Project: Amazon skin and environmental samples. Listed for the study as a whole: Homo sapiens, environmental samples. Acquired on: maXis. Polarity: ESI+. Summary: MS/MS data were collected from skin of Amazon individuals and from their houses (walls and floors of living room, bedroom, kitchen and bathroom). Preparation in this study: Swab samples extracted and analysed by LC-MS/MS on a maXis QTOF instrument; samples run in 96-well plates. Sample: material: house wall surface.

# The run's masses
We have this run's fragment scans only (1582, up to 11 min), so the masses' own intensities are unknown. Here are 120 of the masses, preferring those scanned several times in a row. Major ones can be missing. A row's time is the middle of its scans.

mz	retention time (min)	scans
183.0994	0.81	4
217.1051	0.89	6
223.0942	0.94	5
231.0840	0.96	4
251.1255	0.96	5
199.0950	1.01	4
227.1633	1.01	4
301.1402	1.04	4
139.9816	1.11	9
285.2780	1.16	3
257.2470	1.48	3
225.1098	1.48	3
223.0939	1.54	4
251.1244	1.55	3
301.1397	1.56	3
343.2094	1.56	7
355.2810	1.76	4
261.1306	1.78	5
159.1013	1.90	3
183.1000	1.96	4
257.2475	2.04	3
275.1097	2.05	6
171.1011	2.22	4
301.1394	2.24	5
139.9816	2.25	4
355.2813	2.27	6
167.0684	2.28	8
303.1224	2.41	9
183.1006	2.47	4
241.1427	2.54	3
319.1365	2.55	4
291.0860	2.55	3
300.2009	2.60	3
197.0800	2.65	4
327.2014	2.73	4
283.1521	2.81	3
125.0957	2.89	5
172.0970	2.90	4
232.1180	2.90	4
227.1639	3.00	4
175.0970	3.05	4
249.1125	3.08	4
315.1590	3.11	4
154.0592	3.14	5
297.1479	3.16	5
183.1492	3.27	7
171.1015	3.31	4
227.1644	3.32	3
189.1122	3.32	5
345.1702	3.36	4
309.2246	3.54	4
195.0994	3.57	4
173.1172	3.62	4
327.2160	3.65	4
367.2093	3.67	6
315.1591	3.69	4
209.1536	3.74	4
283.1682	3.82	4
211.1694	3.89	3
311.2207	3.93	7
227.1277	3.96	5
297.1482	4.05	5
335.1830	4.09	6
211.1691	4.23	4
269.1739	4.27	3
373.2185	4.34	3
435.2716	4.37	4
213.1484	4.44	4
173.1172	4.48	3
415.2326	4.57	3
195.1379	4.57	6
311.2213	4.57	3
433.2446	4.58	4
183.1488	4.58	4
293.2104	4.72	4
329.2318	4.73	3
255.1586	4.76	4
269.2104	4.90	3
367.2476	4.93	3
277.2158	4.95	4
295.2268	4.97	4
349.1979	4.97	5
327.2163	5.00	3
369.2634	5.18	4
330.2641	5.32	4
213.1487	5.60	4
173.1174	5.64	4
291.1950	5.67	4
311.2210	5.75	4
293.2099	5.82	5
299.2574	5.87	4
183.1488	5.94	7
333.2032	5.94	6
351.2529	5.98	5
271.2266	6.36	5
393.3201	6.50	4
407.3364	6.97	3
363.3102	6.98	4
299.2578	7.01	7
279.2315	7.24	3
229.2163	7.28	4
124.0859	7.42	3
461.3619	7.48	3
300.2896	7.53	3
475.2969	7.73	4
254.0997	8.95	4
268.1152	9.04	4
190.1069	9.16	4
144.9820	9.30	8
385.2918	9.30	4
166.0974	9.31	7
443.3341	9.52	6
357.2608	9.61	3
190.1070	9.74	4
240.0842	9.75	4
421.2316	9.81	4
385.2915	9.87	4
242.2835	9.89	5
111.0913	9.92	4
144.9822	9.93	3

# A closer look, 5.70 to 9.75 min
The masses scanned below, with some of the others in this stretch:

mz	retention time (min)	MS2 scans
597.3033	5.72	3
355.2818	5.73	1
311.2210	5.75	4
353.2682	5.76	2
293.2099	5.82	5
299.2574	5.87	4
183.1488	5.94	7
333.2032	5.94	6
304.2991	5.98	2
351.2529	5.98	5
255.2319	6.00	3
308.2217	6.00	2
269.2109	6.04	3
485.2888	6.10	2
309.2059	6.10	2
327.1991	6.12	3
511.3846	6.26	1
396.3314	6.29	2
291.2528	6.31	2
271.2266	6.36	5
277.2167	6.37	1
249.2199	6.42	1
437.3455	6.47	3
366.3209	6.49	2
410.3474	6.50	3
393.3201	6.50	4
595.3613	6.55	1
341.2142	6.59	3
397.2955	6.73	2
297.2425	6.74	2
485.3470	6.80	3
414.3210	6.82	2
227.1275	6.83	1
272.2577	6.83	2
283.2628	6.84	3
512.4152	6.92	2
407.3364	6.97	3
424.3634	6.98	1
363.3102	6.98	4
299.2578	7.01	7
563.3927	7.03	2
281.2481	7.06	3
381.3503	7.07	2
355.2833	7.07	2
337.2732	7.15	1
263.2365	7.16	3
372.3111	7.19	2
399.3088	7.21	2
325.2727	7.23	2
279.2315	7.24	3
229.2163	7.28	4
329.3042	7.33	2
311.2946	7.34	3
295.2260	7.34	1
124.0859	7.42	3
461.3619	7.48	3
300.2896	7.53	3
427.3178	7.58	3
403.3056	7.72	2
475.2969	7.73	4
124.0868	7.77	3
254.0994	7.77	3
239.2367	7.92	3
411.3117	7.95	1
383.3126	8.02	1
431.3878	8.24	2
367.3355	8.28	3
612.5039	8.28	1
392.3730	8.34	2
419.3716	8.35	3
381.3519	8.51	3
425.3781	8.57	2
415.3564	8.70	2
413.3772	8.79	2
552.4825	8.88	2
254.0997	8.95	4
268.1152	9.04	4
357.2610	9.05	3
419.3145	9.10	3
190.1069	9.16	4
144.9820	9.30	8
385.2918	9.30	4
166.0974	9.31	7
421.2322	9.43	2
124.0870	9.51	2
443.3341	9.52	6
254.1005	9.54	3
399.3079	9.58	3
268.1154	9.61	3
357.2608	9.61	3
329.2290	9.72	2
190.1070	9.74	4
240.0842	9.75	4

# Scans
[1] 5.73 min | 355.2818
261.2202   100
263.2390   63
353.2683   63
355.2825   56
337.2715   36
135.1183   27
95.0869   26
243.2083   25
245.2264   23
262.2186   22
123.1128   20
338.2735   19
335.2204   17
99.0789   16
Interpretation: Neutral losses: H2O to 337.2715. Formula: undetermined. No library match.

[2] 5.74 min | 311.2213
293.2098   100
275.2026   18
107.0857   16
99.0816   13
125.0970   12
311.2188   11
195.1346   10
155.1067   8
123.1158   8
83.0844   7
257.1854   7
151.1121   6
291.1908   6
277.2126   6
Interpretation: Ion formula C18H31O4+; adduct and structure open. Confidence 0.98.
Fragment ions:
- 311.2188 = precursor
- 293.2098 = C18H29O3+
- 155.1067 = C9H15O2+
- 151.1121 = C10H15O+
- 125.0970 = C8H13O+
- 107.0857 = C8H11+

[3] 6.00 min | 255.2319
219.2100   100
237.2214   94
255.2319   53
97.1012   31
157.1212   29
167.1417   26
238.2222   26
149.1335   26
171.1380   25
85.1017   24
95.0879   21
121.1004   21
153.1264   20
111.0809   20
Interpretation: Ion formula C16H31O2+; adduct and structure open. Confidence 1.00.
Possible structures for C16H30O2 [M+H]+ (probability):
- 5-hexadecanolide, CCCCCCCCCCCC1CCCC(=O)O1 (10%)
- other (90%)
Fragment ions:
- 255.2319 = precursor
- 237.2214 = C16H29O+
- 219.2100 = C16H27+
- 171.1380 = C10H19O2+
- 153.1264 = C10H17O+
- 121.1004 = C9H13+
- 111.0809 = C7H11O+
- 97.1012 = C7H13+
- 85.1017 = C6H13+

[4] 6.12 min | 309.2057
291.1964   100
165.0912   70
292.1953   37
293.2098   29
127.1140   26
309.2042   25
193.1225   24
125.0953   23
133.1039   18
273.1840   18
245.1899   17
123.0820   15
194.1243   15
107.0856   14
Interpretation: Ion formula C18H29O4+; adduct and structure open. Confidence 0.97.
Fragment ions:
- 309.2042 = precursor
- 291.1964 = C18H27O3+
- 273.1840 = C18H25O2+
- 245.1899 = C17H25O+
- 193.1225 = C12H17O2+
- 165.0912 = C10H13O2+
- 125.0953 = C8H13O+
- 107.0856 = C8H11+

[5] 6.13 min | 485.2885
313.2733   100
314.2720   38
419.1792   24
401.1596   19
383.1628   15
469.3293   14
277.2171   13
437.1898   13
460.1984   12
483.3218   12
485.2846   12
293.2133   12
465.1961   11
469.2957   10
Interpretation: A weak lead: LPG 16:0, C22H45O9P, [M+H]+.

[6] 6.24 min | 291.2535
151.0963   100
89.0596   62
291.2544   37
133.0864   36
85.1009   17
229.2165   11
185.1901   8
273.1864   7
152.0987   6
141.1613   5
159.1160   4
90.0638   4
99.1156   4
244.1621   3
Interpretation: C16H35O4+; most likely C16H34O4 as [M+H]+. No structure assigned. Confidence 0.94. Class: Organooxygen compounds.
Possible structures for C16H34O4 [M+H]+ (probability):
- 2-[2-(2-decoxyethoxy)ethoxy]ethanol, CCCCCCCCCCOCCOCCOCCO (33%)
- 2-[2-(2-decan-2-yloxyethoxy)ethoxy]ethanol, CCCCCCCCC(C)OCCOCCOCCO (9%)
- other (58%)
Fragment ions:
- 291.2544 = precursor
- 229.2165 = C14H29O2+
- 185.1901 = C12H25O+
- 151.0963 = C6H15O4+
- 85.1009 = C6H13+

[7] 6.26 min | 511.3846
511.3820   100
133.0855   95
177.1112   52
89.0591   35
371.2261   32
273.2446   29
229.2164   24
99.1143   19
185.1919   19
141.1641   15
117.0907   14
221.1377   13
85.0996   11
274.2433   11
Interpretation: C26H55O9+; most likely C26H54O9 as [M+H]+. No structure assigned. Confidence 0.95.
Possible structures for C26H54O9 [M+H]+ (probability):
- CCCCCCCCCCOCCOCCOCCOCCOCCOCCOCCOCCO (27%)
- other (73%)
Fragment ions:
- 511.3820 = precursor
- 371.2261 = C16H35O9+
- 229.2164 = C14H29O2+
- 221.1377 = C10H21O5+
- 177.1112 = C8H17O4+
- 141.1641 = C10H21+
- 133.0855 = C6H13O3+
- 117.0907 = C6H13O2+
- 89.0591 = C4H9O2+

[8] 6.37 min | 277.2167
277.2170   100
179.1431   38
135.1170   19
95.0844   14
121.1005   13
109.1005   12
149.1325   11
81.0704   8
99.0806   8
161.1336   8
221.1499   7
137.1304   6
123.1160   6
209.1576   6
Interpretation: Ion formula C18H29O2+; adduct and structure open. Confidence 1.00.
Fragment ions:
- 277.2170 = precursor
- 179.1431 = C12H19O+
- 149.1325 = C11H17+
- 135.1170 = C10H15+
- 123.1160 = C9H15+
- 121.1005 = C9H13+
- 109.1005 = C8H13+
- 99.0806 = C6H11O+
- 81.0704 = C6H9+

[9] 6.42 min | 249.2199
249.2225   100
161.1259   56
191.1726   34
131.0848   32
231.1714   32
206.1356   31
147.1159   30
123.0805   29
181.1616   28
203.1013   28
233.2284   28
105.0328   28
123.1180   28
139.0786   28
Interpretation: Ion formula probably C17H29O+. This scan alone may not settle the call. Some main peaks are unassigned, so the spectrum may be mixed.

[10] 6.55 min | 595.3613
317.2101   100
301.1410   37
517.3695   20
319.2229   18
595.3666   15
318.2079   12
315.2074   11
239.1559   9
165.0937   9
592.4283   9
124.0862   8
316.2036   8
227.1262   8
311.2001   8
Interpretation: By mass alone: 124.0862 C6H10N3+. Formula: undetermined. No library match.

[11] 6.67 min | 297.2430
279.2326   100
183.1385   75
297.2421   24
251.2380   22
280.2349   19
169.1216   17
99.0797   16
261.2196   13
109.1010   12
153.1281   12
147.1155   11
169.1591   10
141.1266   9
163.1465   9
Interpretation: C18H33O3+; most likely C18H32O3 as [M+H]+. No structure assigned. Confidence 0.83.
Fragment ions:
- 297.2421 = precursor
- 279.2326 = C18H31O2+
- 261.2196 = C18H29O+
- 251.2380 = C17H31O+
- 183.1385 = C11H19O2+
- 169.1591 = C11H21O+
- 169.1216 = C10H17O2+
- 153.1281 = C10H17O+
- 141.1266 = C9H17O+
- 109.1010 = C8H13+
- 99.0797 = C6H11O+

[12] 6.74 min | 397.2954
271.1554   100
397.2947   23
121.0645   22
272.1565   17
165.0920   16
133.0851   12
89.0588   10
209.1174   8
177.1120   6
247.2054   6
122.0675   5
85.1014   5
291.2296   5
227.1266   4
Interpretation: Tentatively CCCCCCC(C)(C)c1ccc(OCCOCCOCCOCCO)cc1 or a related isomer (C23H40O5, [M+H]+). Confidence 0.51.
Possible structures for C23H40O5 [M+H]+ (probability):
- CCCCCCC(C)(C)c1ccc(OCCOCCOCCOCCO)cc1 (38%)
- CCCC(C)(CC(C)C)c1ccc(OCCOCCOCCOCCO)cc1 (5%)
- CCC(C)CCC(CC)c1ccc(OCCOCCOCCOCCO)cc1 (4%)
- other (53%)
Fragment ions:
- 397.2947 = precursor
- 271.1554 = C14H23O5+
- 247.2054 = C17H27O+
- 209.1174 = C12H17O3+
- 165.0920 = C10H13O2+
- 121.0645 = C8H9O+
- 85.1014 = C6H13+

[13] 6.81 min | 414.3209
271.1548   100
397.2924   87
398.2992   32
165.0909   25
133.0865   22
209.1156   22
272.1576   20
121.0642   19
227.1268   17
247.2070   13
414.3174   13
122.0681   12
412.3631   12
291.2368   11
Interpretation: Ion formula probably C23H44NO5+. This ion alone may not settle the call. Confidence 0.66.
Fragment ions:
- 414.3174 = precursor
- 397.2924 = C23H41O5+
- 271.1548 = C14H23O5+
- 227.1268 = C12H19O4+
- 165.0909 = C10H13O2+
- 121.0642 = C8H9O+

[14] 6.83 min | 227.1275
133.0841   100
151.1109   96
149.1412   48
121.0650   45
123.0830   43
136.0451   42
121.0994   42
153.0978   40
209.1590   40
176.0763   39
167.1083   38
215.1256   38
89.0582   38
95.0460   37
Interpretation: Ion formula probably C12H19O4+. Some main peaks are unassigned, so the spectrum may be mixed.

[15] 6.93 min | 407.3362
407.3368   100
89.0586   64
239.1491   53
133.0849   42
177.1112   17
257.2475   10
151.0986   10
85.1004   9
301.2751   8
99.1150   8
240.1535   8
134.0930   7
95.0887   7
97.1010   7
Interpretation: Tentatively Laureth-5, CCCCCCCCCCCCOCCOCCOCCOCCOCCO or a related isomer (C22H46O6, [M+H]+). Confidence 0.63.
Fragment ions:
- 407.3368 = precursor
- 301.2751 = C18H37O3+
- 257.2475 = C16H33O2+
- 239.1491 = C10H23O6+
- 97.1010 = C7H13+
- 85.1004 = C6H13+

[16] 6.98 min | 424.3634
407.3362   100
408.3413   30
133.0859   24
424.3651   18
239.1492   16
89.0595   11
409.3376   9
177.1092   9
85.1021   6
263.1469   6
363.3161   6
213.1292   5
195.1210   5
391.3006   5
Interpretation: Elutes with scan 15, and together they fit one molecule, C22H46O6, as [M+H]+ there and [M+NH4]+ here. So this ion is probably C22H50NO6+.
Fragment ions:
- 424.3651 = precursor
- 407.3362 = C22H47O6+
- 239.1492 = C10H23O6+
- 85.1021 = C6H13+

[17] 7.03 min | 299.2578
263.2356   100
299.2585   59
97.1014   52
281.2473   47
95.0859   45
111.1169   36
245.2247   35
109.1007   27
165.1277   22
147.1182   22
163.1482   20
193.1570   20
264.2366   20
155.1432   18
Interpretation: Ion formula C18H35O3+; adduct and structure open. Confidence 1.00.
Fragment ions:
- 299.2585 = precursor
- 281.2473 = C18H33O2+
- 263.2356 = C18H31O+
- 163.1482 = C12H19+
- 155.1432 = C10H19O+
- 111.1169 = C8H15+
- 109.1007 = C8H13+
- 97.1014 = C7H13+
- 95.0859 = C7H11+

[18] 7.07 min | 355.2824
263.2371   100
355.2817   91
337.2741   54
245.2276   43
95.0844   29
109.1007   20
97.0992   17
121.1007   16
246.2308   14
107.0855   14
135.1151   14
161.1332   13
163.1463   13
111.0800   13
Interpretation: C21H39O4+; most likely C21H38O4 as [M+H]+. No structure assigned. Confidence 0.93. Class: Fatty Acyls.
Fragment ions:
- 355.2817 = precursor
- 337.2741 = C21H37O3+
- 263.2371 = C18H31O+
- 245.2276 = C18H29+
- 161.1332 = C12H17+
- 121.1007 = C9H13+
- 111.0800 = C7H11O+
- 109.1007 = C8H13+
- 107.0855 = C8H11+

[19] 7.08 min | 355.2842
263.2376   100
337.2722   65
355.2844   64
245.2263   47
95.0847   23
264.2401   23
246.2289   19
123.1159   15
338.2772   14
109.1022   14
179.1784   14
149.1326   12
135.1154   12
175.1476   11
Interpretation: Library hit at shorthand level: MG 18:2 | C21H38O4 | [M+H]+.
Fragment ions:
- 355.2844 = precursor
- 337.2722 = C21H37O3+
- 263.2376 = C18H31O+
- 245.2263 = C18H29+
- 179.1784 = C13H23+
- 175.1476 = C13H19+
- 149.1326 = C11H17+
- 123.1159 = C9H15+
- 109.1022 = C8H13+
- 95.0847 = C7H11+

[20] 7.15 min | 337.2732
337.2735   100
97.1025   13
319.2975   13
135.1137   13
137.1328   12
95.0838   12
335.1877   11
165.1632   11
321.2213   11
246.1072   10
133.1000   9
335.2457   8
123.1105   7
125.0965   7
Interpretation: Ion formula probably C21H37O3+. This scan alone may not settle the call.

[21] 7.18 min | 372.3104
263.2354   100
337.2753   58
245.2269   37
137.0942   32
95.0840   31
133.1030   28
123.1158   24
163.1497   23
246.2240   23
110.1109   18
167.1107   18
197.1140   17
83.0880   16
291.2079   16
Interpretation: Likely the lipid MG 18:2 (C21H38O4, [M+NH4]+). Some main peaks are unassigned, so the spectrum may be mixed.

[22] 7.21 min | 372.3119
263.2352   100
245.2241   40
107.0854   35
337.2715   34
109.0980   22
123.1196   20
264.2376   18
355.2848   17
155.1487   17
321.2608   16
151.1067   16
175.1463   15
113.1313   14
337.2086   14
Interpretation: Ion formula probably C21H42NO4+. This ion alone may not settle the call.

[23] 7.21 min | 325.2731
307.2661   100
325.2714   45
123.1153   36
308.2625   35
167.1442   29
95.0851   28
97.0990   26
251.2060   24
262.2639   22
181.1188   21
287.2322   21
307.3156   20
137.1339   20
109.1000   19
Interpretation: Ion formula C20H37O3+; adduct and structure open. This scan alone may not settle the call. Some main peaks are unassigned, so the spectrum may be mixed.

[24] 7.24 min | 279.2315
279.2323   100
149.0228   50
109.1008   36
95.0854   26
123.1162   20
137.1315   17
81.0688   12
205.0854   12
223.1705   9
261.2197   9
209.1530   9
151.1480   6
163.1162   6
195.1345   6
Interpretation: Ion formula C18H31O2+; adduct and structure open. Confidence 0.99.
Fragment ions:
- 279.2323 = precursor
- 261.2197 = C18H29O+
- 223.1705 = C14H23O2+
- 209.1530 = C13H21O2+
- 151.1480 = C11H19+
- 137.1315 = C10H17+
- 123.1162 = C9H15+
- 109.1008 = C8H13+
- 95.0854 = C7H11+
- 81.0688 = C6H9+

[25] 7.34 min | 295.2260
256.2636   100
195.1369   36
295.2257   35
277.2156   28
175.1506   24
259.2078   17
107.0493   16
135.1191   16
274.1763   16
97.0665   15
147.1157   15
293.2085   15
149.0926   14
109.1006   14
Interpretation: Ion formula probably C18H31O3+. Some main peaks are unassigned, so the spectrum may be mixed.

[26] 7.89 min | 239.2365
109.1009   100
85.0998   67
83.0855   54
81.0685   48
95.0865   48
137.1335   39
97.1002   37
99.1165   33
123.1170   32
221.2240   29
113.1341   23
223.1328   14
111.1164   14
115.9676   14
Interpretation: Ion formula C16H31O+; adduct and structure open. Confidence 0.92.
Fragment ions:
- 137.1335 = C10H17+
- 123.1170 = C9H15+
- 111.1164 = C8H15+
- 109.1009 = C8H13+
- 99.1165 = C7H15+
- 97.1002 = C7H13+
- 95.0865 = C7H11+
- 83.0855 = C6H11+

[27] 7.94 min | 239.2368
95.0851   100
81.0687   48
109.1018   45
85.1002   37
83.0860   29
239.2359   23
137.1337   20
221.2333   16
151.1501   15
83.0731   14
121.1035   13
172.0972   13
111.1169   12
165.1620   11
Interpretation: Ion formula C16H31O+; adduct and structure open. Confidence 0.97.
Fragment ions:
- 239.2359 = precursor
- 111.1169 = C8H15+
- 109.1018 = C8H13+
- 95.0851 = C7H11+
- 85.1002 = C6H13+
- 83.0860 = C6H11+

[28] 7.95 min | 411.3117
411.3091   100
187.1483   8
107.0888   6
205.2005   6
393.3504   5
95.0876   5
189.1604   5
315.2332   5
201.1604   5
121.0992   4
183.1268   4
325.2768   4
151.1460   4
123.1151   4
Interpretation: Ion formula probably C24H43O5+.

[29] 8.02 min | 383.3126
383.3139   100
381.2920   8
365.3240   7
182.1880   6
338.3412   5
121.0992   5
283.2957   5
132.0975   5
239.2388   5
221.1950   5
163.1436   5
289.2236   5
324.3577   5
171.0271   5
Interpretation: Ion formula C21H44NaO4+; adduct and structure open. This ion alone may not settle the call.

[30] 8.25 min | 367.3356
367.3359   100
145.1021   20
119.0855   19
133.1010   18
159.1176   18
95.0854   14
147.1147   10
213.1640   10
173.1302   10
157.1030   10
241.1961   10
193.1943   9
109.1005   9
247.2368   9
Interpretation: Ion formula C27H43+; adduct and structure open. Confidence 1.00. Class: Steroids and steroid derivatives.
Possible structures (probability):
- 7alpha-Hydroxycholesterol, CC(C)CCCC(C)C1CCC2C3C(O)C=C4CC(O)CCC4(C)C3CCC12C as [M+H-2H2O]+ (14%)
- CC(C)CCCC(C)C1CCC2C3=CC=C4C=CCCC4(C)C3CCC21C as [M+H]+ (7%)
- other (79%)
Fragment ions:
- 367.3359 = precursor
- 241.1961 = C18H25+
- 213.1640 = C16H21+
- 193.1943 = C14H25+
- 159.1176 = C12H15+
- 145.1021 = C11H13+
- 133.1010 = C10H13+
- 119.0855 = C9H11+
- 109.1005 = C8H13+
- 95.0854 = C7H11+

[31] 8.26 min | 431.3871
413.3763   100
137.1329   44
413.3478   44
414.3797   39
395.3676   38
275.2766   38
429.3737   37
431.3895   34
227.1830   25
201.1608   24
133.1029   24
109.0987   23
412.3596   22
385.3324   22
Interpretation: Ion formula probably C29H51O2+. Some main peaks are unassigned, so the spectrum may be mixed.

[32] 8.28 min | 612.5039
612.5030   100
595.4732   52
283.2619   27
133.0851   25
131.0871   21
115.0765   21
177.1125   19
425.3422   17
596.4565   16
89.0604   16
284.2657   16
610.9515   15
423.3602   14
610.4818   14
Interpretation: Ion formula probably C32H70NO9+.

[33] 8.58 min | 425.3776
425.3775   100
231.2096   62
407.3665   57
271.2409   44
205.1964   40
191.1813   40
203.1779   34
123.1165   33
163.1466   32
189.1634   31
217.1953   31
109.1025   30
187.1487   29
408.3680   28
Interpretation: Ion formula C30H49O+; adduct and structure open. Confidence 1.00.
Possible structures (probability):
- CC1(C)CCC2(C)CCC3(C)C(=CC=C4C5(C)CCC(O)C(C)(C)C5CCC43C)C2C1 as [M+H]+ (4%)
- taraxerone, CC1(C)CCC2(C)CC=C3C(C)(CCC4C3(C)CCC3C(C)(C)C(=O)CCC34C)C2C1 as [M+H]+ (4%)
- Protopanaxadiol, CC(C)=CCCC(C)(O)C1CCC2(C)C1C(O)CC1C3(C)CCC(O)C(C)(C)C3CCC12C as [M+H-2H2O]+ (3%)
- other (89%)
Fragment ions:
- 425.3775 = precursor
- 407.3665 = C30H47+
- 271.2409 = C20H31+
- 231.2096 = C17H27+
- 217.1953 = C16H25+
- 205.1964 = C15H25+
- 189.1634 = C14H21+
- 187.1487 = C14H19+
- 123.1165 = C9H15+

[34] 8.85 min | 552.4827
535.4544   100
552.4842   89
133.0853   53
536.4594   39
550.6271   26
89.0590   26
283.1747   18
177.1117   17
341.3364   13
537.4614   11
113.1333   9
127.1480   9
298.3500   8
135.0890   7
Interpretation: C30H66NO7+; most likely C30H62O7 as [M+NH4]+. No structure assigned. Confidence 0.93.
Possible structures for C30H62O7 [M+NH4]+ (probability):
- CCCCCCCCCCCCCCCCCCOCCOCCOCCOCCOCCOCCO (49%)
- other (51%)
Fragment ions:
- 552.4842 = precursor
- 535.4544 = C30H63O7+
- 283.1747 = C12H27O7+
- 127.1480 = C9H19+
- 113.1333 = C8H17+

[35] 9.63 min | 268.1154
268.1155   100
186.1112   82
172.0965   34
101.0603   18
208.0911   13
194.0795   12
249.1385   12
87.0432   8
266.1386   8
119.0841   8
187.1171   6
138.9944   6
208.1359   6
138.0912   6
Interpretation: C11H19NNaO5+; most likely C11H19NO5 as [M+Na]+. No structure assigned. Confidence 0.90. Class: Carboxylic acids and derivatives.
Possible structures for C11H19NO5 [M+Na]+ (probability):
- CCC(=O)OCCN(CCOC(C)=O)C(C)=O (in silico) (11%)
- 2-[formyl(2-propanoyloxyethyl)amino]ethyl propanoate, CCC(=O)OCCN(C=O)CCOC(=O)CC (9%)
- other (80%)
Fragment ions:
- 268.1155 = precursor
- 194.0795 = C8H13NNaO3+
- 186.1112 = C7H17NNaO3+
- 172.0965 = C8H14NO3+
- 138.0912 = C8H12NO+
- 101.0603 = C5H9O2+
- 87.0432 = C4H7O2+

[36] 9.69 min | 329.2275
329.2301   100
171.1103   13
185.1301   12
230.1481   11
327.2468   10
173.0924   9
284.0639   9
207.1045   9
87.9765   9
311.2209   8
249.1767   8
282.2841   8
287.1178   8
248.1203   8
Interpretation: Formula: undetermined. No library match.

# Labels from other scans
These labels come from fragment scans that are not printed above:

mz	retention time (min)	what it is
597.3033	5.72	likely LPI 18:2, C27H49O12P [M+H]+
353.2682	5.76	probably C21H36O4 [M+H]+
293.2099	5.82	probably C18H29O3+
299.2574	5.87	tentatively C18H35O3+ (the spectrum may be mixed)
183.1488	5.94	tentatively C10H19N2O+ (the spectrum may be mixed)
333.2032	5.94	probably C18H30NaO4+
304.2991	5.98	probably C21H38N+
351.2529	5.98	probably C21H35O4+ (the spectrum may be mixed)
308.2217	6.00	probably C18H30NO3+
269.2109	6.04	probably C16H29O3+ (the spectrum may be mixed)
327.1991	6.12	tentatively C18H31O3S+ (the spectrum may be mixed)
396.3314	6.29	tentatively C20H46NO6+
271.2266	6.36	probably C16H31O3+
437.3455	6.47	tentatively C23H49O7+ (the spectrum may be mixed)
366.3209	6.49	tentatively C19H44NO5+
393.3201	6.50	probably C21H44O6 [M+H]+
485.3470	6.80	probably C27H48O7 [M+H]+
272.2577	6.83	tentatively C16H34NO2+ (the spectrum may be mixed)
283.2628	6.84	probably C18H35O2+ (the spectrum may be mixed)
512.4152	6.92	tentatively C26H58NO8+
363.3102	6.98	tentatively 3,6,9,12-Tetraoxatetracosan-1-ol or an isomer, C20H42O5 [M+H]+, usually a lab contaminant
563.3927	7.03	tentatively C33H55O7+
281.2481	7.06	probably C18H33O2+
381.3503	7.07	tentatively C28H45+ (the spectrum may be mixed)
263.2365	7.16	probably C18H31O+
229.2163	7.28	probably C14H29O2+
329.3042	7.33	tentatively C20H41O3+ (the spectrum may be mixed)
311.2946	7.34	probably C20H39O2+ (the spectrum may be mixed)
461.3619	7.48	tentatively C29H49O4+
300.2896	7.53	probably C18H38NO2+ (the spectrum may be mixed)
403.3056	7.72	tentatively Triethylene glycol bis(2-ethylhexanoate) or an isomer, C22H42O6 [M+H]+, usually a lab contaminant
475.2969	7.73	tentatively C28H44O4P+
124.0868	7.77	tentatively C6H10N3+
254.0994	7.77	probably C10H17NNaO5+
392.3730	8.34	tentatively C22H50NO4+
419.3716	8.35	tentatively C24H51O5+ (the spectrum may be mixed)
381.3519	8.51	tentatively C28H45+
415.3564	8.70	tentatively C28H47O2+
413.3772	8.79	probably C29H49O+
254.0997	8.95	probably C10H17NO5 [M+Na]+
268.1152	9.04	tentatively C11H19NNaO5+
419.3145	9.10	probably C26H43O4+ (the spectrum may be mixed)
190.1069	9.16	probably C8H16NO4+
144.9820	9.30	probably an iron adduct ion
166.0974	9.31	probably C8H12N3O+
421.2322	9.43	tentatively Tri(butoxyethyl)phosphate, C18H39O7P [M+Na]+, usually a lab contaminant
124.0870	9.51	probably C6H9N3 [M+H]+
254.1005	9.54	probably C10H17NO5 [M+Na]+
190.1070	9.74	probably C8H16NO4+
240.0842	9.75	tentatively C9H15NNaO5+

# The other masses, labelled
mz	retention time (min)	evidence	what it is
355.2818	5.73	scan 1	unknown
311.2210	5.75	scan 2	C18H31O4+
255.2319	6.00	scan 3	C16H31O2+
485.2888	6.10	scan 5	tentatively LPG 16:0, C22H45O9P [M+H]+
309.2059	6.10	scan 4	C18H29O4+
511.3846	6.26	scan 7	probably C26H54O9 [M+H]+
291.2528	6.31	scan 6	probably C16H34O4 [M+H]+
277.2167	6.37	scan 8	C18H29O2+
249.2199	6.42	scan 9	tentatively C17H29O+ (the spectrum may be mixed)
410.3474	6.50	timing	probably [M+NH4]+ of the molecule that gives 393.3201 (C21H44O6)
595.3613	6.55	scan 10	unknown
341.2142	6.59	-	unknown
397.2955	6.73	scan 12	tentatively CCCCCCC(C)(C)c1ccc(OCCOCCOCCOCCO)cc1 or an isomer, C23H40O5 [M+H]+, usually a lab contaminant
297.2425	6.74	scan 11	probably C18H32O3 [M+H]+
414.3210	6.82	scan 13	tentatively C23H44NO5+, in a PEG-type series, so probably a contaminant
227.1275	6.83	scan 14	tentatively C12H19O4+ (the spectrum may be mixed)
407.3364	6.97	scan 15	tentatively Laureth-5 or an isomer, C22H46O6 [M+H]+, usually a lab contaminant
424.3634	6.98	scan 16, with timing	probably [M+NH4]+ of the molecule that gives 407.3364 (tentatively Laureth-5 or an isomer), usually a lab contaminant
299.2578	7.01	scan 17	C18H35O3+
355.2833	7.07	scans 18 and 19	putatively MG 18:2, C21H38O4 [M+H]+
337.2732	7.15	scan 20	tentatively C21H37O3+
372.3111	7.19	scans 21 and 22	likely MG 18:2, C21H38O4 [M+NH4]+ (the spectrum may be mixed)
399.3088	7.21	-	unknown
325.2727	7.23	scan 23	probably C20H37O3+ (the spectrum may be mixed)
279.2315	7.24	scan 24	C18H31O2+
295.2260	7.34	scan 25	tentatively C18H31O3+ (the spectrum may be mixed)
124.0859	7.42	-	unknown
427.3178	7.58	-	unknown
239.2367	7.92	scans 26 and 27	C16H31O+
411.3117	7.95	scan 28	tentatively C24H43O5+
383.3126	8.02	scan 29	probably C21H44NaO4+
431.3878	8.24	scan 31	tentatively C29H51O2+ (the spectrum may be mixed)
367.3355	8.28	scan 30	C27H43+
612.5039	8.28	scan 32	tentatively C32H70NO9+
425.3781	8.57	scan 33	C30H49O+
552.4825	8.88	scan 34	probably C30H62O7 [M+NH4]+
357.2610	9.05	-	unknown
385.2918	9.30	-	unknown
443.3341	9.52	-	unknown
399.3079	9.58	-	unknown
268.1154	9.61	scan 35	probably C11H19NO5 [M+Na]+
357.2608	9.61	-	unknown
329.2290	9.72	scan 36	unknown

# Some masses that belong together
- At 6.50 min, 2 masses probably come from one molecule, C21H44O6: 393.3201 [M+H]+ and 410.3474 [M+NH4]+.
- At 6.97 min, 2 masses probably come from one molecule, tentatively Laureth-5 or an isomer (C22H46O6), usually a lab contaminant: 407.3364 [M+H]+ and 424.3634 [M+NH4]+.